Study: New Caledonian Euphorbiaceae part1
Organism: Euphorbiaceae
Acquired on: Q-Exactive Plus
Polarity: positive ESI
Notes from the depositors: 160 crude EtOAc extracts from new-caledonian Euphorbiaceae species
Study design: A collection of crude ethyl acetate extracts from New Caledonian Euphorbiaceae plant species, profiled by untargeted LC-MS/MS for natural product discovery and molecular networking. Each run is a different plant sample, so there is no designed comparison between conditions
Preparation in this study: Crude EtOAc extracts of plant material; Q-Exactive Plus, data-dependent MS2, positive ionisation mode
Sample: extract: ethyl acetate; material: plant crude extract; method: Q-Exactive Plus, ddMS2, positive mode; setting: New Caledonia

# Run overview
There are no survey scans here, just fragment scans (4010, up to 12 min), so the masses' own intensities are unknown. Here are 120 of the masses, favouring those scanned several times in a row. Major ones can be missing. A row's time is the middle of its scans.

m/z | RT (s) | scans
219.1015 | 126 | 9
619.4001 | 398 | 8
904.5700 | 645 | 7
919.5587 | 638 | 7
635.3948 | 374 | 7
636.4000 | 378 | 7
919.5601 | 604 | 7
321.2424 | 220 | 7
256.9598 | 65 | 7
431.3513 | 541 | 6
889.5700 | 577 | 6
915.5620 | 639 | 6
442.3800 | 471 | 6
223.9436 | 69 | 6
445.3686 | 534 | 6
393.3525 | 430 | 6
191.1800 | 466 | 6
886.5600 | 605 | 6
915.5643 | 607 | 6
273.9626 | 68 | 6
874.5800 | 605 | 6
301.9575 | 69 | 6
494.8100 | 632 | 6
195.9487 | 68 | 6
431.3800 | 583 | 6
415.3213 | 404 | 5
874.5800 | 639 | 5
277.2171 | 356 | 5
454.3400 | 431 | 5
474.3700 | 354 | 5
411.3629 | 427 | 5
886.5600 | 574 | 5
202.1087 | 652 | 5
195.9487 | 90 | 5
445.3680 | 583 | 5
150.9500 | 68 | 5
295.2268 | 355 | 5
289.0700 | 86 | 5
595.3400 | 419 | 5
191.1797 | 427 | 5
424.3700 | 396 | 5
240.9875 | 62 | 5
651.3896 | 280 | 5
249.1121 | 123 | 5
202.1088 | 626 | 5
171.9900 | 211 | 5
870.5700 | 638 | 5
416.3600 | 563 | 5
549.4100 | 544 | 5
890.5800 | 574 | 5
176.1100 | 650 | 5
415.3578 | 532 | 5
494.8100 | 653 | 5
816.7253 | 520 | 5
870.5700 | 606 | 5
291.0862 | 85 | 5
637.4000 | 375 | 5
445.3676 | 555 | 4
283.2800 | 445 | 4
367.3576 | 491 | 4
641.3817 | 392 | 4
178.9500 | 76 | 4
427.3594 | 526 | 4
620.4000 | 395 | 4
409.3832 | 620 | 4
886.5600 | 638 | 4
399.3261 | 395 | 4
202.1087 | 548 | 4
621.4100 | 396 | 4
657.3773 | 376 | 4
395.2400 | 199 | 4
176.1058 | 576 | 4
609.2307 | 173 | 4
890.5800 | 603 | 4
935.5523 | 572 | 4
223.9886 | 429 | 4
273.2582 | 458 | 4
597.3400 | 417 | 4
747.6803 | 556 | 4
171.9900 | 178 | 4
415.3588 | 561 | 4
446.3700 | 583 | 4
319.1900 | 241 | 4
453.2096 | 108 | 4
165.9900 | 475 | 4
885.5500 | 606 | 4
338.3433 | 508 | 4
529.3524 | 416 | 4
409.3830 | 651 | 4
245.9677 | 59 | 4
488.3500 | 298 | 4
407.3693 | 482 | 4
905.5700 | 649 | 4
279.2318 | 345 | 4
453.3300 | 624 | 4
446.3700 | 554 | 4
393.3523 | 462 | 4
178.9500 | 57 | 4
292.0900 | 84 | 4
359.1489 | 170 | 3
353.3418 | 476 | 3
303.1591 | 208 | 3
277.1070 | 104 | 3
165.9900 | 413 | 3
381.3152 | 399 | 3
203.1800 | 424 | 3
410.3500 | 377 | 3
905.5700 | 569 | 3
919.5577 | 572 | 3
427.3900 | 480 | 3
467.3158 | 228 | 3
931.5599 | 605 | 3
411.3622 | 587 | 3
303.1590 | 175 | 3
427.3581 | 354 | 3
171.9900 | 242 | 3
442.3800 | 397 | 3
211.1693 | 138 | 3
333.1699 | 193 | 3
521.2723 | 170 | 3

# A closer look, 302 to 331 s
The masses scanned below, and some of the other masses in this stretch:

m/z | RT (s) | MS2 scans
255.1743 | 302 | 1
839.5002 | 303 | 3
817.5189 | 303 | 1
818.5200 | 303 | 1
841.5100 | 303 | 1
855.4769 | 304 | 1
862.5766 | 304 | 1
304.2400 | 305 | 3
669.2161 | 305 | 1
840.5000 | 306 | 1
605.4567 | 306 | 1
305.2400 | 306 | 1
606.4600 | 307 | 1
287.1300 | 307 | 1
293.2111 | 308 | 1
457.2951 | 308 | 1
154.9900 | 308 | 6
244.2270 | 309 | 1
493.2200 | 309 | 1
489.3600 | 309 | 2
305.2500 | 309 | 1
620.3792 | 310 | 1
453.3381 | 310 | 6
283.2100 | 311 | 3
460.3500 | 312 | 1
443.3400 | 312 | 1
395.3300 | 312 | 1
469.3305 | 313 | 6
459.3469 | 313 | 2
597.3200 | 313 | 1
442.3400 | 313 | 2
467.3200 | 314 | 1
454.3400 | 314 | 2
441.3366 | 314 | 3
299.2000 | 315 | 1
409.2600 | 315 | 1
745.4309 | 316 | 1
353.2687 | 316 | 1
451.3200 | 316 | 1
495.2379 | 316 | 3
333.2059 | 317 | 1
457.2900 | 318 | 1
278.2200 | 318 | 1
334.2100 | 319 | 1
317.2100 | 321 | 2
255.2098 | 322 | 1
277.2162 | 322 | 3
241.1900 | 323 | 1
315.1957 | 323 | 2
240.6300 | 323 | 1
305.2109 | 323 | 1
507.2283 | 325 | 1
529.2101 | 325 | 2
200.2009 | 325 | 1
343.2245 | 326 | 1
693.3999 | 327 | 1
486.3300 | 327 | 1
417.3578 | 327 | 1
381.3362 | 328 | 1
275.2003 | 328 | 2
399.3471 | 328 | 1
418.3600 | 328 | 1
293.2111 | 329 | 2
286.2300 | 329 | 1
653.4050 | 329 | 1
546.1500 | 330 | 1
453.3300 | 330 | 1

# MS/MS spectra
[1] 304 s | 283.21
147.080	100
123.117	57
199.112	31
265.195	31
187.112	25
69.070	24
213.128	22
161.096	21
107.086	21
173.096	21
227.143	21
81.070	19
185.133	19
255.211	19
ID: Small ions: 107.086 C8H11+, 81.070 C6H9+, 69.070 C5H9+.

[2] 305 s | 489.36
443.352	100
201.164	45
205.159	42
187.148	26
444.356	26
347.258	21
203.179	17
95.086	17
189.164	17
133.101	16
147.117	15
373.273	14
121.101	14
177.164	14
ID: Small ions: 95.086 C7H11+.

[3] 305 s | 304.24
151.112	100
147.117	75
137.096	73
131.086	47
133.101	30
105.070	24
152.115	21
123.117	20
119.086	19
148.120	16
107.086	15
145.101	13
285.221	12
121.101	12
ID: Small ions: 151.112 C10H15O+, 137.096 C9H13O+, 131.086 C10H11+, 119.086 C9H11+, 107.086 C8H11+, 105.070 C8H9+.

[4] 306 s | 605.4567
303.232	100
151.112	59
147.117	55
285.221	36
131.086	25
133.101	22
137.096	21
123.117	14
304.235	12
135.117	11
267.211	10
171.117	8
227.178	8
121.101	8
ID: Possibly a dimer of the ion at 303.232. Small ions: 171.117 C13H15+, 151.112 C10H15O+, 137.096 C9H13O+, 131.086 C10H11+.

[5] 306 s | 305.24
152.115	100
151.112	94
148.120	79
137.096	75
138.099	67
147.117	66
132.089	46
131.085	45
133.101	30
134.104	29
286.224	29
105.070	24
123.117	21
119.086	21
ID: Small ions: 105.070 C8H9+.

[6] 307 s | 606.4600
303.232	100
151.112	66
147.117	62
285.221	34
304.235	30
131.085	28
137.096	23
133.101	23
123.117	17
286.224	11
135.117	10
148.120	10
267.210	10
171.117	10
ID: Small ions: 171.117 C13H15+, 151.112 C10H15O+, 137.096 C9H13O+, 131.085 C10H11+.

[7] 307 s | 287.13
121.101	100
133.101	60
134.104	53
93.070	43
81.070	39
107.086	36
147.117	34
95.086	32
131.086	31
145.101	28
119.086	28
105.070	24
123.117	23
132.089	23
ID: Small ions: 131.086 C10H11+, 119.086 C9H11+, 107.086 C8H11+, 105.070 C8H9+, 95.086 C7H11+, 93.070 C7H9+, 81.070 C6H9+.

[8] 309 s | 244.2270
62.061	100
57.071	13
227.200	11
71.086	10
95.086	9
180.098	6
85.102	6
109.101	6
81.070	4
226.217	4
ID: Putatively N-lauroylethanolamine (C14H29NO2, [M+H]+): CCCCCCCCCCCC(=O)NCCO Chain isomers are possible.
Annotated peaks: 57.071: C4H9+; 62.061: C2H8NO+; 71.086: C5H11+; 81.070: C6H9+; 85.102: C6H13+; 95.086: C7H11+; 109.101: C8H13+; 226.217: C14H28NO+; 227.200: C14H27O2+

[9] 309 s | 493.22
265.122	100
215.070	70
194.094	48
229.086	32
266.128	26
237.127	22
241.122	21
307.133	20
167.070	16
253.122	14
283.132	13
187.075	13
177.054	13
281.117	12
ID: Unknown.

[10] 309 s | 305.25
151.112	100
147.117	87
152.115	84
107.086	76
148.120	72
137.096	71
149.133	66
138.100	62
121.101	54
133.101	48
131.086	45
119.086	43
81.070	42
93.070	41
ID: Small ions: 93.070 C7H9+, 81.070 C6H9+.

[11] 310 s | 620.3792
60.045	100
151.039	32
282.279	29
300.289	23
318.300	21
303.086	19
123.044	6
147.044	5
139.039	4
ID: Small ions: 123.044 C7H7O2+, 60.045 C2H6NO+.

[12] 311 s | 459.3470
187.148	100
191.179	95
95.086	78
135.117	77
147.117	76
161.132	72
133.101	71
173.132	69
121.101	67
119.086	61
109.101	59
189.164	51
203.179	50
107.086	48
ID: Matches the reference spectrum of Platanic acid. Formula C29H46O4, ion [M+H]+, structure C1(C)(C)C(O)CCC2(C)C1CCC1(C)C2CCC2C3C(C(C)=O)CCC3(C(=O)O)CCC21C. Regioisomers cannot be ruled out by MS2.
Annotated peaks: 95.086: C7H11+; 107.086: C8H11+; 109.101: C8H13+; 119.086: C9H11+; 161.132: C12H17+; 173.132: C13H17+; 187.148: C14H19+; 189.164: C14H21+; 191.179: C14H23+; 203.179: C15H23+

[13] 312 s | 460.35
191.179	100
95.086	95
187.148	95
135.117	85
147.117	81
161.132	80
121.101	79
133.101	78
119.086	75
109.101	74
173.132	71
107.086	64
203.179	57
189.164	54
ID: Likely formula C29H46O4 ([M+H]+, ion C29H47O4+). The selected precursor is its M+1 isotope peak.

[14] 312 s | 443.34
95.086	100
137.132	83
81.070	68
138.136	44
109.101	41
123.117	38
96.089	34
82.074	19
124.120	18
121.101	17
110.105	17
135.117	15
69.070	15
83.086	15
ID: Small ions: 137.132 C10H17+, 109.101 C8H13+, 95.086 C7H11+, 83.086 C6H11+, 81.070 C6H9+, 69.070 C5H9+.

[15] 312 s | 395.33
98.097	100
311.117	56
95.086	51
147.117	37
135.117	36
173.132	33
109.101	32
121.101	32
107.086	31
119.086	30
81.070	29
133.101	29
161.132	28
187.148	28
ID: Small ions: 173.132 C13H17+, 161.132 C12H17+, 119.086 C9H11+, 109.101 C8H13+, 107.086 C8H11+, 98.097 C6H12N+, 95.086 C7H11+, 81.070 C6H9+.

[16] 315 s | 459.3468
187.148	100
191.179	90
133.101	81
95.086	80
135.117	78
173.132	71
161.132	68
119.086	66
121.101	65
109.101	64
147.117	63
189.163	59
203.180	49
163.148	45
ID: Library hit: Platanic acid; C29H46O4; [M+H]+; CC(=O)C1CCC2(C(=O)O)CCC3(C)C(CCC4C5(C)CCC(O)C(C)(C)C5CCC43C)C12.
Annotated peaks: 95.086: C7H11+; 109.101: C8H13+; 119.086: C9H11+; 161.132: C12H17+; 163.148: C12H19+; 173.132: C13H17+; 187.148: C14H19+; 189.163: C14H21+; 191.179: C14H23+; 203.180: C15H23+

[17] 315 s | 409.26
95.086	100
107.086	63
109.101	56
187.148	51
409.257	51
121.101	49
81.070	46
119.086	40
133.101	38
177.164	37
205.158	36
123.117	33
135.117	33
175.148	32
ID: Small ions: 119.086 C9H11+, 109.101 C8H13+, 107.086 C8H11+, 95.086 C7H11+, 81.070 C6H9+.

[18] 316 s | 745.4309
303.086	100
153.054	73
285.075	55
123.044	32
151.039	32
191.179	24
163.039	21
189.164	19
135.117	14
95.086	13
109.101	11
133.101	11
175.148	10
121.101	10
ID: Small ions: 153.054 C8H9O3+, 123.044 C7H7O2+, 109.101 C8H13+, 95.086 C7H11+.

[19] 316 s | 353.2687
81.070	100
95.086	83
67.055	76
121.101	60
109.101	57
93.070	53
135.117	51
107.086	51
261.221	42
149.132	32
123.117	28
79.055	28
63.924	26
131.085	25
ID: C21H36O4, seen as [M+H]+: MG 18:3. Double-bond position and branching are not determined.
Annotated peaks: 67.055: C5H7+; 79.055: C6H7+; 81.070: C6H9+; 93.070: C7H9+; 95.086: C7H11+; 107.086: C8H11+; 109.101: C8H13+; 131.085: C10H11+; 149.132: C11H17+; 261.221: C18H29O+

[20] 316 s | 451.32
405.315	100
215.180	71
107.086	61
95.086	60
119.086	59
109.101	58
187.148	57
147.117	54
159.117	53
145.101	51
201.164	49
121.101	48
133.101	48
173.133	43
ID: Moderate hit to Dysolenticin B, CC(C)=CC1C=C(C2CCC3(C)C4=CCC5C(C)(C)C(=O)CCC5(C)C4CCC23C)C(=O)O1; C30H42O3 as [M+H]+. The formula is firmer than the structure.
Annotated peaks: 107.086: C8H11+; 119.086: C9H11+; 173.133: C13H17+; 187.148: C14H19+; 201.164: C15H21+; 215.180: C16H23+; 405.315: C29H41O+

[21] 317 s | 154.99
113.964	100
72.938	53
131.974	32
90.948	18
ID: Likely inorganic or metal-containing ion.

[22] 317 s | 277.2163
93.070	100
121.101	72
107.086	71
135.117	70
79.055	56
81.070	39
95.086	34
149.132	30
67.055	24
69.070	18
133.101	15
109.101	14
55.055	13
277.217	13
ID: Lipid FA 18:3;O (C18H30O3, [M+H-H2O]+), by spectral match. Only the carbons, unsaturation and extra oxygens of the chain are known.
Annotated peaks: 55.055: C4H7+; 67.055: C5H7+; 69.070: C5H9+; 79.055: C6H7+; 81.070: C6H9+; 93.070: C7H9+; 95.086: C7H11+; 107.086: C8H11+; 109.101: C8H13+; 149.132: C11H17+; 277.217: C18H29O2+ precursor

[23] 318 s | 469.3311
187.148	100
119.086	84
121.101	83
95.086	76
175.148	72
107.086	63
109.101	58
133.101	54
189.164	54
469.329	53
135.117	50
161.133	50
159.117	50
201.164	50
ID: Level 3: C30H44O4 | [M+H]+ | CC1(C(=O)O)CCC2(C)CCC3(C)C(=C2C1)CC(=O)C1C2(C)CCC(=O)C(C)(C)C2CCC13C or isomer.
Annotated peaks: 95.086: C7H11+; 107.086: C8H11+; 109.101: C8H13+; 119.086: C9H11+; 161.133: C12H17+; 175.148: C13H19+; 187.148: C14H19+; 189.164: C14H21+; 469.329: C30H45O4+ precursor

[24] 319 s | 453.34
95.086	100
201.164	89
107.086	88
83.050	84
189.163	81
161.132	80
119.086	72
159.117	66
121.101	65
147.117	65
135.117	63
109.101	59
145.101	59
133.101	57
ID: Small ions: 161.132 C12H17+, 119.086 C9H11+, 109.101 C8H13+, 107.086 C8H11+, 95.086 C7H11+, 83.050 C5H7O+.

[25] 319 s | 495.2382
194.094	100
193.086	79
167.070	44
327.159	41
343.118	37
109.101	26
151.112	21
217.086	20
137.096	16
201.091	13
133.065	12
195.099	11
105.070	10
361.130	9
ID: Small ions: 151.112 C10H15O+, 137.096 C9H13O+, 109.101 C8H13+, 105.070 C8H9+.

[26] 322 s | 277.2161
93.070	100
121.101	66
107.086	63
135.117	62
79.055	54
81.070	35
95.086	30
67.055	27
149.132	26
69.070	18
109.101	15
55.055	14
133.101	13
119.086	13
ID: [M+H-H2O]+ of FA 18:3;O, C18H30O3; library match, given at the level the spectrum supports. The places of the oxygens and of any double bond are not determined.
Annotated peaks: 55.055: C4H7+; 67.055: C5H7+; 69.070: C5H9+; 79.055: C6H7+; 81.070: C6H9+; 93.070: C7H9+; 95.086: C7H11+; 107.086: C8H11+; 109.101: C8H13+; 119.086: C9H11+; 149.132: C11H17+

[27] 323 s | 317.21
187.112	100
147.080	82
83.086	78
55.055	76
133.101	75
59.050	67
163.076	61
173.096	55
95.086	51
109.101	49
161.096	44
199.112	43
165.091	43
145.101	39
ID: Small ions: 109.101 C8H13+, 95.086 C7H11+, 83.086 C6H11+.

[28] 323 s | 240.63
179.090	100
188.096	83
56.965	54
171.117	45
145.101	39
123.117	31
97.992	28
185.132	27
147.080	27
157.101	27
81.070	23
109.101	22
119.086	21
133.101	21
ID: Unknown.

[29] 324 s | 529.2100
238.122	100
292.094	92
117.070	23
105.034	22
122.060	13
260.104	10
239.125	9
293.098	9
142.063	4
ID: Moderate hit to Asperphenamate, c1(CC(NC(=O)c2ccccc2)C(=O)OCC(Cc2ccccc2)NC(=O)c2ccccc2)ccccc1; C32H30N2O4 as [M+Na]+. The formula is firmer than the structure.
Annotated peaks: 105.034: C7H5O+; 117.070: C9H9+; 122.060: C7H8NO+; 238.122: C16H16NO+; 260.104: C16H15NNaO+; 292.094: C16H15NNaO3+

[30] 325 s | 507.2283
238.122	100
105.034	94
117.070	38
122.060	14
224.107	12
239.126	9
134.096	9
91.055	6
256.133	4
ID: Appears at about the same time as scan 29, and the two masses fit one molecule, C32H30N2O4, as [M+Na]+ there and [M+H]+ here. Neutral formula C32H30N2O4 ([M+H]+); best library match Asperphenamate, SMILES O=C(NC(COC(=O)C(Cc1ccccc1)NC(=O)c1ccccc1)Cc1ccccc1)c1ccccc1.
Annotated peaks: 105.034: C7H5O+ benzoyl; 117.070: C9H9+; 122.060: C7H8NO+; 134.096: C9H12N+; 224.107: C15H14NO+; 238.122: C16H16NO+

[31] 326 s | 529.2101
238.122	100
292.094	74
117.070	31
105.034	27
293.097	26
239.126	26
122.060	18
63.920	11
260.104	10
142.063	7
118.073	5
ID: Comes out with scan 30, and the two masses fit one molecule, C32H30N2O4, as [M+H]+ there and [M+Na]+ here. C32H30N2O4, [M+Na]+: Asperphenamate or an isomer (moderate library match). O=C(NC(COC(=O)C(Cc1ccccc1)NC(=O)c1ccccc1)Cc1ccccc1)c1ccccc1.
Annotated peaks: 105.034: C7H5O+; 117.070: C9H9+; 122.060: C7H8NO+; 238.122: C16H16NO+; 260.104: C16H15NNaO+; 292.094: C16H15NNaO3+

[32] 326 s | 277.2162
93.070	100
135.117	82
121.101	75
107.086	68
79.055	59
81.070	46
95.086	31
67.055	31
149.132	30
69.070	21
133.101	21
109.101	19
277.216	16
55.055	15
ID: [M+H-H2O]+ of FA 18:3;O, C18H30O3; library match, given at the level the spectrum supports.
Annotated peaks: 55.055: C4H7+; 67.055: C5H7+; 69.070: C5H9+; 79.055: C6H7+; 81.070: C6H9+; 93.070: C7H9+; 95.086: C7H11+; 107.086: C8H11+; 109.101: C8H13+; 149.132: C11H17+; 277.216: C18H29O2+ precursor

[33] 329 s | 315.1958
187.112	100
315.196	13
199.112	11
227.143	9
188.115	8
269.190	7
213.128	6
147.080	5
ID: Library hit: 1,4a-dimethyl-9-oxo-7-propan-2-yl-3,4,10,10a-tetrahydro-2H-phenanthrene-1-carboxylic acid; C20H26O3; [M+H]+; CC(C)c1ccc2c(c1)C(=O)CC1C(C)(C(=O)O)CCCC21C.
Annotated peaks: 147.080: C10H11O+; 187.112: C13H15O+; 199.112: C14H15O+; 213.128: C15H17O+; 227.143: C16H19O+; 269.190: C19H25O+; 315.196: C20H27O3+ precursor

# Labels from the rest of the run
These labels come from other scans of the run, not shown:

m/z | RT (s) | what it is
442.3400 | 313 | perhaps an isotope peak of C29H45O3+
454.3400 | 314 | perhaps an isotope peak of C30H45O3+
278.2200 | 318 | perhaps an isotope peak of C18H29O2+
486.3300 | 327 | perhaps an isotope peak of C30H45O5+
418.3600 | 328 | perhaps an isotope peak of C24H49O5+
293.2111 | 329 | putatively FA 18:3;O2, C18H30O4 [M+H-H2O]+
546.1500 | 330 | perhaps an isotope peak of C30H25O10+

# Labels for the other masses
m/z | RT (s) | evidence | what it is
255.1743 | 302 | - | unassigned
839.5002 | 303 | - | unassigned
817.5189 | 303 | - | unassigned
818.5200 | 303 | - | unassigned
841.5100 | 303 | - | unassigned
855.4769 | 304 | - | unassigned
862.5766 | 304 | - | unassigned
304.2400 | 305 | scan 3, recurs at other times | unassigned (perhaps background, or a peak's tail)
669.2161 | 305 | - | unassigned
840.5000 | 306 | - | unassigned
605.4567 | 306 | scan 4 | unassigned
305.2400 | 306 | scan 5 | unassigned
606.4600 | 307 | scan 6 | unassigned
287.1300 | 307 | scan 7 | unassigned
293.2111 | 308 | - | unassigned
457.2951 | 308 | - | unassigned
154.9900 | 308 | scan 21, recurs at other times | probably an inorganic or metal-containing ion (perhaps background, or a peak's tail)
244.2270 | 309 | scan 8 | putatively N-lauroylethanolamine or an isomer, C14H29NO2 [M+H]+
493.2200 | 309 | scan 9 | unassigned
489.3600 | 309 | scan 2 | unassigned
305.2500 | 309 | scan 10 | unassigned
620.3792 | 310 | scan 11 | unassigned
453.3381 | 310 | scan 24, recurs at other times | unassigned (perhaps background, or a peak's tail)
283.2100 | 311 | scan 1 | unassigned
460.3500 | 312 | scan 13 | perhaps an isotope peak of C29H47O4+
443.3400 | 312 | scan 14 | unassigned
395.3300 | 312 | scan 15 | unassigned
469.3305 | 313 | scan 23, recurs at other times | tentatively CC1(C(=O)O)CCC2(C)CCC3(C)C(=C2C1)CC(=O)C1C2(C)CCC(=O)C(C)(C)C2CCC13C or an isomer, C30H44O4 [M+H]+ (perhaps background, or a peak's tail)
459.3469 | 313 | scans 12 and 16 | putatively Platanic acid, C29H46O4 [M+H]+
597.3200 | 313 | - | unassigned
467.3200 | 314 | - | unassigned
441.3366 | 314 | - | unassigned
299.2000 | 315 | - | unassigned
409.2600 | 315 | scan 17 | unassigned
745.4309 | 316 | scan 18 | unassigned
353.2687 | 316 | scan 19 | putatively MG 18:3, C21H36O4 [M+H]+
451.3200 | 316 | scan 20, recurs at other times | tentatively Dysolenticin B or an isomer, C30H42O3 [M+H]+ (perhaps background, or a peak's tail)
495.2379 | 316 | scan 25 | unassigned
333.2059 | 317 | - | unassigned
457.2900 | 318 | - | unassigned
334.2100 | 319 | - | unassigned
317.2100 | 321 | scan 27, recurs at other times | unassigned (perhaps background, or a peak's tail)
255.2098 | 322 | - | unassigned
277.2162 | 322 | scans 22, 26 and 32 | putatively FA 18:3;O, C18H30O3 [M+H-H2O]+
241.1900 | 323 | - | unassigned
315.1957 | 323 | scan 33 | putatively 1,4a-dimethyl-9-oxo-7-propan-2-yl-3,4,10,10a-tetrahydro-2H-phenanthrene-1-carboxylic acid, C20H26O3 [M+H]+
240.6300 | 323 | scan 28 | unassigned
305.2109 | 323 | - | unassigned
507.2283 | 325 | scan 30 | putatively Asperphenamate, C32H30N2O4 [M+H]+
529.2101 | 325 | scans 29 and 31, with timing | probably [M+Na]+ of the molecule that gives 507.2283 (putatively Asperphenamate)
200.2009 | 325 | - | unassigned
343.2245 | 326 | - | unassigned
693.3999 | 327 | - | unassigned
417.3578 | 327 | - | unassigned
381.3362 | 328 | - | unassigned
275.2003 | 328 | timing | probably [M+H-2H2O]+ of the molecule that gives 293.2111 (putatively FA 18:3;O2)
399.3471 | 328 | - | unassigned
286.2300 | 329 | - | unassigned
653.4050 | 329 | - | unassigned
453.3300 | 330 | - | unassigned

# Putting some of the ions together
- At 325 s, 2 masses probably come from one molecule, putatively Asperphenamate (C32H30N2O4): 507.2283 [M+H]+ and 529.2101 [M+Na]+.
- At 329 s, 2 masses probably come from one molecule, putatively FA 18:3;O2 (C18H30O4): 293.2111 [M+H-H2O]+ and 275.2003 [M+H-2H2O]+.